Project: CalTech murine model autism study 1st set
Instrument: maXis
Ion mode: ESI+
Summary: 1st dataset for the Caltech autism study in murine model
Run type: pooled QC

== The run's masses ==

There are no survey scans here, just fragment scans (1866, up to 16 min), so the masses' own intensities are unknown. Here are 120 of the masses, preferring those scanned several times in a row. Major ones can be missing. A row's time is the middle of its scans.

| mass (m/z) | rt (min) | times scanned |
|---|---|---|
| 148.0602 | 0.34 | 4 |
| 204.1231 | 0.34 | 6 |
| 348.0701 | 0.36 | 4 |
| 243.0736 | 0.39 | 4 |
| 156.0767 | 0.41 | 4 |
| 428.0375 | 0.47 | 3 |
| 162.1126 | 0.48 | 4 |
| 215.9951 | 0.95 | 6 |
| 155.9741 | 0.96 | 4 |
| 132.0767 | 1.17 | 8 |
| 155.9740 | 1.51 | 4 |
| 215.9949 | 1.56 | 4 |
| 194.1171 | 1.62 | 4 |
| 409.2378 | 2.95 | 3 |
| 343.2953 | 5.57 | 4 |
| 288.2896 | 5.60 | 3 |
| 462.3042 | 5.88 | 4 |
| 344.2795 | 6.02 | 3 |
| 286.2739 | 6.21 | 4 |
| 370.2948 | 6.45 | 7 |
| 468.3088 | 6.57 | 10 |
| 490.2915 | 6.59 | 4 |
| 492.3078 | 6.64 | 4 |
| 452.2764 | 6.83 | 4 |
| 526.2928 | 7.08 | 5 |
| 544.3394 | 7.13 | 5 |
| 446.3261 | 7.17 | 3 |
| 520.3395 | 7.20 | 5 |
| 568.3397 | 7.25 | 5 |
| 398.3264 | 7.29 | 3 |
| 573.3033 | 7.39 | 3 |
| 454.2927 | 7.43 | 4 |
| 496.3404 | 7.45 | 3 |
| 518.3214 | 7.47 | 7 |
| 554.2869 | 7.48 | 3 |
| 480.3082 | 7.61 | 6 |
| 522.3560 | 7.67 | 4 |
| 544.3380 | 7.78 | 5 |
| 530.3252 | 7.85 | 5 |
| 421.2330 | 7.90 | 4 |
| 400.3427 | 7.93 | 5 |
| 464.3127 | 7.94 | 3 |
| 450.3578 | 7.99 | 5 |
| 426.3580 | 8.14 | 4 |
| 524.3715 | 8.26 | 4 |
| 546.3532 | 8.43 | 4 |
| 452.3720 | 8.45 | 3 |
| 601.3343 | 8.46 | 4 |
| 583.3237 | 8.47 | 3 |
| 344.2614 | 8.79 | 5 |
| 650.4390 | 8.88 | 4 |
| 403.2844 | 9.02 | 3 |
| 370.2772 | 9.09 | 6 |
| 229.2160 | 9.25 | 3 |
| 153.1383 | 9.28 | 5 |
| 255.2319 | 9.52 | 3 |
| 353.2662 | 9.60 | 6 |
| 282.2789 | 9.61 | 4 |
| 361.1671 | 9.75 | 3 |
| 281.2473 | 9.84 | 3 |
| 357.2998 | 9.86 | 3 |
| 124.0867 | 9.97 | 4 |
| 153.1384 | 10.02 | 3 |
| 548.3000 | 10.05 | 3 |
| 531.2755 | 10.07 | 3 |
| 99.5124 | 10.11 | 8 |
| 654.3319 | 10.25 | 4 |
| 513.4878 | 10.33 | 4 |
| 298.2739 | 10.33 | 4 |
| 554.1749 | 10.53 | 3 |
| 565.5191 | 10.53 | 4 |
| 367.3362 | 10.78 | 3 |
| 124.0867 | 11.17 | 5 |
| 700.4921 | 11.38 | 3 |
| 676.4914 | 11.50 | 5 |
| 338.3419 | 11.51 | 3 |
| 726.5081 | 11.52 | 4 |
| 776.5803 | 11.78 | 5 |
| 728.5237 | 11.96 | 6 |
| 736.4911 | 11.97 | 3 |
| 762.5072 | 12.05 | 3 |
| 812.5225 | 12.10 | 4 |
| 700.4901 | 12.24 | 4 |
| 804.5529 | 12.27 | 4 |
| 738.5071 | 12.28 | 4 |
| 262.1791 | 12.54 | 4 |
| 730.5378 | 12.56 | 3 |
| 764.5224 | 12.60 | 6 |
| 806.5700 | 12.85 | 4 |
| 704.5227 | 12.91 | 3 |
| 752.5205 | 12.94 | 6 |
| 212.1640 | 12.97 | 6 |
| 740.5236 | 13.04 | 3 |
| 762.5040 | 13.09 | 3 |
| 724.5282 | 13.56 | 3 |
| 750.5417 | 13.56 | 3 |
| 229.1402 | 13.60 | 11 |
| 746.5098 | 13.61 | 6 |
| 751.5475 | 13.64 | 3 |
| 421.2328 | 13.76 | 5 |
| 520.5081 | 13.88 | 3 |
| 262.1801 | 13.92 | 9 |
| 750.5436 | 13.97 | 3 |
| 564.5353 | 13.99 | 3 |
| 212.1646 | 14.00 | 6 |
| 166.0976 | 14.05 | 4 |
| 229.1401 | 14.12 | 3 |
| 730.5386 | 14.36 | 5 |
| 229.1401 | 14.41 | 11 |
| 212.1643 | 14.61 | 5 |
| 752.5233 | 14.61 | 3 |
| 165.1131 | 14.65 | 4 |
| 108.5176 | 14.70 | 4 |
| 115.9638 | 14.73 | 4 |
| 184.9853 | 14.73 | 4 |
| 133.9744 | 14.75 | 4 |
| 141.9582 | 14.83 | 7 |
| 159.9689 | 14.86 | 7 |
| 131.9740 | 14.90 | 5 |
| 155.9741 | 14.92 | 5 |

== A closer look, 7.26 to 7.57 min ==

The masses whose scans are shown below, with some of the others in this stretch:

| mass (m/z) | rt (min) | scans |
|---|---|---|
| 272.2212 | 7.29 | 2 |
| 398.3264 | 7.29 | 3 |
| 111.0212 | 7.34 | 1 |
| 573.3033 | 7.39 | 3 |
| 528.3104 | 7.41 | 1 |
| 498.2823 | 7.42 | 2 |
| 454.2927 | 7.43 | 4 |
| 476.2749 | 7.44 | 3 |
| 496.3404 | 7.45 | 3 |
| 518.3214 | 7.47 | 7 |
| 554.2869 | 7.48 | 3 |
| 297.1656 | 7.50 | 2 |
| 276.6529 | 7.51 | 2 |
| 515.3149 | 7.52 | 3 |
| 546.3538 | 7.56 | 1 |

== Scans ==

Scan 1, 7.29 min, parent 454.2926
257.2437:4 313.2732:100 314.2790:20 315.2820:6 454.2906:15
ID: LPE 16:0, C21H44NO7P, [M+H]+; lysophosphatidylethanolamine by its class-specific fragments.
Peak assignments:
  454.2906 C21H45NO7P+ (precursor)
  313.2732 C19H37O3+

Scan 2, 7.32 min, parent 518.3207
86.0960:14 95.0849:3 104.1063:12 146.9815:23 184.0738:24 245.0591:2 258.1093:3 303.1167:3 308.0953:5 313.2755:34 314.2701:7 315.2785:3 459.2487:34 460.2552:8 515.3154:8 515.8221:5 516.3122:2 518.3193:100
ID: [M+Na]+ of LPC 16:0, C24H50NO7P.
Peak assignments:
  459.2487 C21H41NaO7P+ (C3H9N lost)
  314.2701 C18H36NO3+
  146.9815 C2H5NaO4P+
  104.1063 C5H14NO+
  95.0849 C7H11+
  86.0960 C5H12N+

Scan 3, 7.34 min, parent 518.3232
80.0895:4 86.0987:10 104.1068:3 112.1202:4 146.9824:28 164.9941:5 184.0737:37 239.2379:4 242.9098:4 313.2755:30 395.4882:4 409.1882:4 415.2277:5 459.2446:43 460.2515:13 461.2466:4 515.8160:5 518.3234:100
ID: Likely the lipid LPC 16:0 (C24H50NO7P, [M+Na]+).
Peak assignments:
  518.3234 C24H50NNaO7P+ (precursor)
  459.2446 C21H41NaO7P+ (C3H9N lost)
  239.2379 C16H31O+
  146.9824 C2H5NaO4P+
  104.1068 C5H14NO+

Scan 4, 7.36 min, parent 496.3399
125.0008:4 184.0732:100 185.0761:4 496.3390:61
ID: Elutes with scan 2, and together they fit one molecule, C24H50NO7P, as [M+Na]+ there and [M+H]+ here. So this ion is probably C24H51NO7P+.
Peak assignments:
  496.3390 C24H51NO7P+ (precursor)
  184.0732 C5H15NO4P+
  125.0008 C2H6O4P+

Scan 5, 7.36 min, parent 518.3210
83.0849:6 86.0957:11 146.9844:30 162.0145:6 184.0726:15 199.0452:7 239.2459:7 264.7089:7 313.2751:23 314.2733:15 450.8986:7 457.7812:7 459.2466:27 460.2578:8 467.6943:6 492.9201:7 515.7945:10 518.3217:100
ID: Tentatively the lipid PC O-16:0 (C24H50NO7P, [M+Na]+).

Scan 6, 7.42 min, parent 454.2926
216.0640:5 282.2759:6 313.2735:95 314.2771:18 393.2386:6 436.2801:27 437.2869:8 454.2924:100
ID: Lipid: LPE 16:0 (C21H44NO7P, [M+H]+). The spectrum gives chain length, not branching or attachment site.
Peak assignments:
  454.2924 C21H45NO7P+ (precursor)
  436.2801 C21H43NO6P+ (H2O lost)
  393.2386 C19H38O6P+ (C2H7NO lost)
  313.2735 C19H37O3+

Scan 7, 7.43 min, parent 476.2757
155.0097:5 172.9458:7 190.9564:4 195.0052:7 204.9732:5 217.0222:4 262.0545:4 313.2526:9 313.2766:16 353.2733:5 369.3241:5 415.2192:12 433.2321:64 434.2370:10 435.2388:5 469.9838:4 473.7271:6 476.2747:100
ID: Appears at about the same time as scan 1, and the two masses fit one molecule, C21H44NO7P, as [M+H]+ there and [M+Na]+ here. Likely the lipid LPE 16:0 (C21H44NO7P, [M+Na]+).
Peak assignments:
  476.2747 C21H44NNaO7P+ (precursor)
  433.2321 C19H39NaO7P+ (C2H5N lost)
  415.2192 C19H37NaO6P+ (C2H7NO lost)
  217.0222 C6H11NaO5P+

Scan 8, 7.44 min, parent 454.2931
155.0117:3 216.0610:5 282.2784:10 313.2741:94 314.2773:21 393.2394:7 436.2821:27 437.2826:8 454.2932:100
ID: lysophosphatidylethanolamine; LPE 16:0; C21H44NO7P; [M+H]+.
Peak assignments:
  454.2932 C21H45NO7P+ (precursor)
  436.2821 C21H43NO6P+ (H2O lost)
  393.2394 C19H38O6P+ (C2H7NO lost)
  313.2741 C19H37O3+
  282.2784 C18H36NO+

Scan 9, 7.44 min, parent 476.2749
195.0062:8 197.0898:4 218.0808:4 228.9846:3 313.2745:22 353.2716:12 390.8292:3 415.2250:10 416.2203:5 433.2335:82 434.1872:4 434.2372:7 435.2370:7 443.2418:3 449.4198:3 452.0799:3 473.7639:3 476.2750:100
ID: Elutes with scan 1, and the two masses fit one molecule, C21H44NO7P, as [M+H]+ there and [M+Na]+ here. So this ion is probably C21H44NNaO7P+.
Peak assignments:
  476.2750 C21H44NNaO7P+ (precursor)
  433.2335 C19H39NaO7P+ (C2H5N lost)
  313.2745 C19H37O3+

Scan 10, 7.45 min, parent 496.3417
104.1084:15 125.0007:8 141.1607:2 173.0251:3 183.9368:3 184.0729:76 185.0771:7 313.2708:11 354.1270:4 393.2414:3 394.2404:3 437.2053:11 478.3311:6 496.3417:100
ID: Comes out with scan 2, and together they fit one molecule, C24H50NO7P, as [M+Na]+ there and [M+H]+ here. lysophosphatidylcholine; LPC 16:0; C24H50NO7P; [M+H]+.
Peak assignments:
  496.3417 C24H51NO7P+ (precursor)
  478.3311 C24H49NO6P+ (H2O lost)
  184.0729 C5H15NO4P+
  125.0007 C2H6O4P+

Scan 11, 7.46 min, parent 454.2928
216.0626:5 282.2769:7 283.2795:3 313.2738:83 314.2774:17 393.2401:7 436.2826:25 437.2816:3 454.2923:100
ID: Fragments are those of a lysophosphatidylethanolamine. Mass fits LPE 16:0, C21H44NO7P, as [M+H]+.
Peak assignments:
  454.2923 C21H45NO7P+ (precursor)
  436.2826 C21H43NO6P+ (H2O lost)
  393.2401 C19H38O6P+ (C2H7NO lost)
  313.2738 C19H37O3+
  282.2769 C18H36NO+
  216.0626 C5H15NO6P+

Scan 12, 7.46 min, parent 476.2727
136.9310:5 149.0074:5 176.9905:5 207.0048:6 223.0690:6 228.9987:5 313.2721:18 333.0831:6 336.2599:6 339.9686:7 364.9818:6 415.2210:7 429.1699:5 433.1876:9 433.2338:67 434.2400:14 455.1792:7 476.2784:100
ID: Comes out with scan 1, and the two masses fit one molecule, C21H44NO7P, as [M+H]+ there and [M+Na]+ here. Tentatively the lipid LPE 16:0 (C21H44NO7P, [M+Na]+).
Peak assignments:
  476.2784 C21H44NNaO7P+ (precursor)
  433.2338 C19H39NaO7P+ (C2H5N lost)
  415.2210 C19H37NaO6P+ (C2H7NO lost)
  313.2721 C19H37O3+

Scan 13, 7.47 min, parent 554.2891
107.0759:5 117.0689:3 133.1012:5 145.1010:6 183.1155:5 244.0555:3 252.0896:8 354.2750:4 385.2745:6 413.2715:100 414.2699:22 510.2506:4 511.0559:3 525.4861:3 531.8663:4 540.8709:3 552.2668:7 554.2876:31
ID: Neutral losses: C2H8NO4P to 413.2715. No formula scored well. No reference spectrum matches.

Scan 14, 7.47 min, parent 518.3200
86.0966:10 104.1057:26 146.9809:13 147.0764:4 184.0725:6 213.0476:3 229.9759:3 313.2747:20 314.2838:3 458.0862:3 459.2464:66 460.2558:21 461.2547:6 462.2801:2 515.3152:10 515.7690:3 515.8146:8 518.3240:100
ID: [M+Na]+ of LPC 16:0, C24H50NO7P.
Peak assignments:
  518.3240 C24H50NNaO7P+ (precursor)
  459.2464 C21H41NaO7P+ (C3H9N lost)
  313.2747 C19H37O3+
  146.9809 C2H5NaO4P+
  86.0966 C5H12N+

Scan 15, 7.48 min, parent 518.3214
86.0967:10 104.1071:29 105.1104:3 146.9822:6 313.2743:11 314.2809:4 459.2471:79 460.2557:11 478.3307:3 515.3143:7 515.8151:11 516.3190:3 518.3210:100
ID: Likely the lipid LPC 16:0 (C24H50NO7P, [M+Na]+).
Peak assignments:
  518.3210 C24H50NNaO7P+ (precursor)
  459.2471 C21H41NaO7P+ (C3H9N lost)
  313.2743 C19H37O3+
  146.9822 C2H5NaO4P+
  104.1071 C5H14NO+
  86.0967 C5H12N+

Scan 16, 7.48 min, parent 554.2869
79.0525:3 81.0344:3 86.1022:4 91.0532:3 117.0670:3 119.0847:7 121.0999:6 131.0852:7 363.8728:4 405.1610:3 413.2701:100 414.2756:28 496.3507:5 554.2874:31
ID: Tentative composition C26H46NNaO8P+.
Peak assignments:
  554.2874 C26H46NNaO8P+ (precursor)
  413.2701 C22H40NO4P+•
  131.0852 C10H11+
  121.0999 C9H13+
  119.0847 C9H11+

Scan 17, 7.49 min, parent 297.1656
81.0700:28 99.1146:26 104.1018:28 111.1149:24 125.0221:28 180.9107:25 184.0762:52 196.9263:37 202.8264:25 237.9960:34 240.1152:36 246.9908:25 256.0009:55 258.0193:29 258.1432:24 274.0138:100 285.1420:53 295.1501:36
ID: No formula scored well. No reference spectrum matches.

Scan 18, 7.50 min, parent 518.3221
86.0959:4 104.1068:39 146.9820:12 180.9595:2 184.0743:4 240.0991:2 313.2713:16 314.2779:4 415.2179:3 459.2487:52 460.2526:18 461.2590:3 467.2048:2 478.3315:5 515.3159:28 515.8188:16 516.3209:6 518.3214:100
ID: Likely the lipid LPC 16:0 (C24H50NO7P, [M+Na]+).
Peak assignments:
  518.3214 C24H50NNaO7P+ (precursor)
  478.3315 C24H49NO6P+ (HNaO lost)
  459.2487 C21H41NaO7P+ (C3H9N lost)
  313.2713 C19H37O3+
  146.9820 C2H5NaO4P+
  104.1068 C5H14NO+
  86.0959 C5H12N+

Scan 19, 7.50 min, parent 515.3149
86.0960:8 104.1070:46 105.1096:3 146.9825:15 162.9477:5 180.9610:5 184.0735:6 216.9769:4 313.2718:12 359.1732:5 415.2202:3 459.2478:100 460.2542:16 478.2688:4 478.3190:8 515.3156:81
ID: No formula scored well. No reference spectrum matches.

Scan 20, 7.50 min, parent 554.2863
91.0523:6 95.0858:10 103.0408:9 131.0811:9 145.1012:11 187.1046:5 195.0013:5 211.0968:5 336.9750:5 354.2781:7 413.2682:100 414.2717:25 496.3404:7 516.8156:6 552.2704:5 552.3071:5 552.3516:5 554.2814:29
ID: Tentative composition C26H46NNaO8P+.
Peak assignments:
  554.2814 C26H46NNaO8P+ (precursor)
  211.0968 C11H15O4+
  145.1012 C11H13+
  95.0858 C7H11+

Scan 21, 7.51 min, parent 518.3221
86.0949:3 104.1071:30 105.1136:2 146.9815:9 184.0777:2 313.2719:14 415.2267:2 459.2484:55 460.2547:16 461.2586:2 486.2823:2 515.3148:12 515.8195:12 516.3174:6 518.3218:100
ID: Tentative: LPC 16:0 (C24H50NO7P, [M+Na]+).
Peak assignments:
  459.2484 C21H41NaO7P+ (C3H9N lost)
  313.2719 C19H37O3+
  146.9815 C2H5NaO4P+
  104.1071 C5H14NO+

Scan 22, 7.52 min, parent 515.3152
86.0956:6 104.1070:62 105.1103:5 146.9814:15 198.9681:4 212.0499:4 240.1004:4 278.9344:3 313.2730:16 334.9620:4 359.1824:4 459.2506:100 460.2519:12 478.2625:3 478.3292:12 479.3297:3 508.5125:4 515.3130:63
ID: Neutral losses: C4H8 to 459.2506. No formula scored well. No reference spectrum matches.

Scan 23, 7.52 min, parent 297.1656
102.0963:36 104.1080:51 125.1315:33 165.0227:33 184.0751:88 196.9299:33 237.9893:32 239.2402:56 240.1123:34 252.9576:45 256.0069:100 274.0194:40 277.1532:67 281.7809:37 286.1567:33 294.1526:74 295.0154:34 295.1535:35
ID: No formula scored well. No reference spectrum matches.

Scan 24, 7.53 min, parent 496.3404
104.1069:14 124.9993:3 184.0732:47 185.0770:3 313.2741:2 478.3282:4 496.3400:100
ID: This mass peaks at the same time as that of scan 2, and the two masses fit one molecule, C24H50NO7P, as [M+Na]+ there and [M+H]+ here. Level 3: LPC 16:0 | C24H50NO7P | [M+H]+.
Peak assignments:
  496.3400 C24H51NO7P+ (precursor)
  478.3282 C24H49NO6P+ (H2O lost)
  313.2741 C19H37O3+
  184.0732 C5H15NO4P+
  124.9993 C2H6O4P+
  104.1069 C5H14NO+

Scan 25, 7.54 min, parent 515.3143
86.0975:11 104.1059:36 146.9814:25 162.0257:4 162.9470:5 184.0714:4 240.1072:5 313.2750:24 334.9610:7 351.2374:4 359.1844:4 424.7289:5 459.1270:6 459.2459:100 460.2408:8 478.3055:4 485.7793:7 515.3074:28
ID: No formula scored well. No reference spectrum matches.

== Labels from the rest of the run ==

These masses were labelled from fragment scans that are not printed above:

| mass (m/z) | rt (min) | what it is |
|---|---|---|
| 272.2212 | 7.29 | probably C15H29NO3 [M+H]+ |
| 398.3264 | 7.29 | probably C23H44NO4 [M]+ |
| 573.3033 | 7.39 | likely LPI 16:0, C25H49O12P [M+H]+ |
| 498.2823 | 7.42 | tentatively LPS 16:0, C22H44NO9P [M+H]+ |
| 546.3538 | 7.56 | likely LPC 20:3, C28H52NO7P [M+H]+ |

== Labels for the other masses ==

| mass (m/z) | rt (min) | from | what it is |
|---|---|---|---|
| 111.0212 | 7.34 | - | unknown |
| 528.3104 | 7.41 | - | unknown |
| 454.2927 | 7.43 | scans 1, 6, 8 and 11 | LPE 16:0, C21H44NO7P [M+H]+ |
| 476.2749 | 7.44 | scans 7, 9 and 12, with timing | probably [M+Na]+ of the molecule that gives 454.2927 (LPE 16:0) |
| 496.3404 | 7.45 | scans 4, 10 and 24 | LPC 16:0, C24H50NO7P [M+H]+ |
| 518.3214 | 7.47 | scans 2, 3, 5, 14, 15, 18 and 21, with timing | probably [M+Na]+ of the molecule that gives 496.3404 (LPC 16:0) |
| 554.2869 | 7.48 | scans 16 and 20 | tentatively C26H46NNaO8P+ |
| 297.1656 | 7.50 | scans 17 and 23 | unknown |
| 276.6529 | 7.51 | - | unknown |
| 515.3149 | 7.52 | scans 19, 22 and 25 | unknown |

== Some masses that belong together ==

- At 7.43 min, 2 masses probably come from one molecule, LPE 16:0 (C21H44NO7P): 454.2927 [M+H]+ and 476.2749 [M+Na]+.
- At 7.45 min, 2 masses probably come from one molecule, LPC 16:0 (C24H50NO7P): 496.3404 [M+H]+ and 518.3214 [M+Na]+.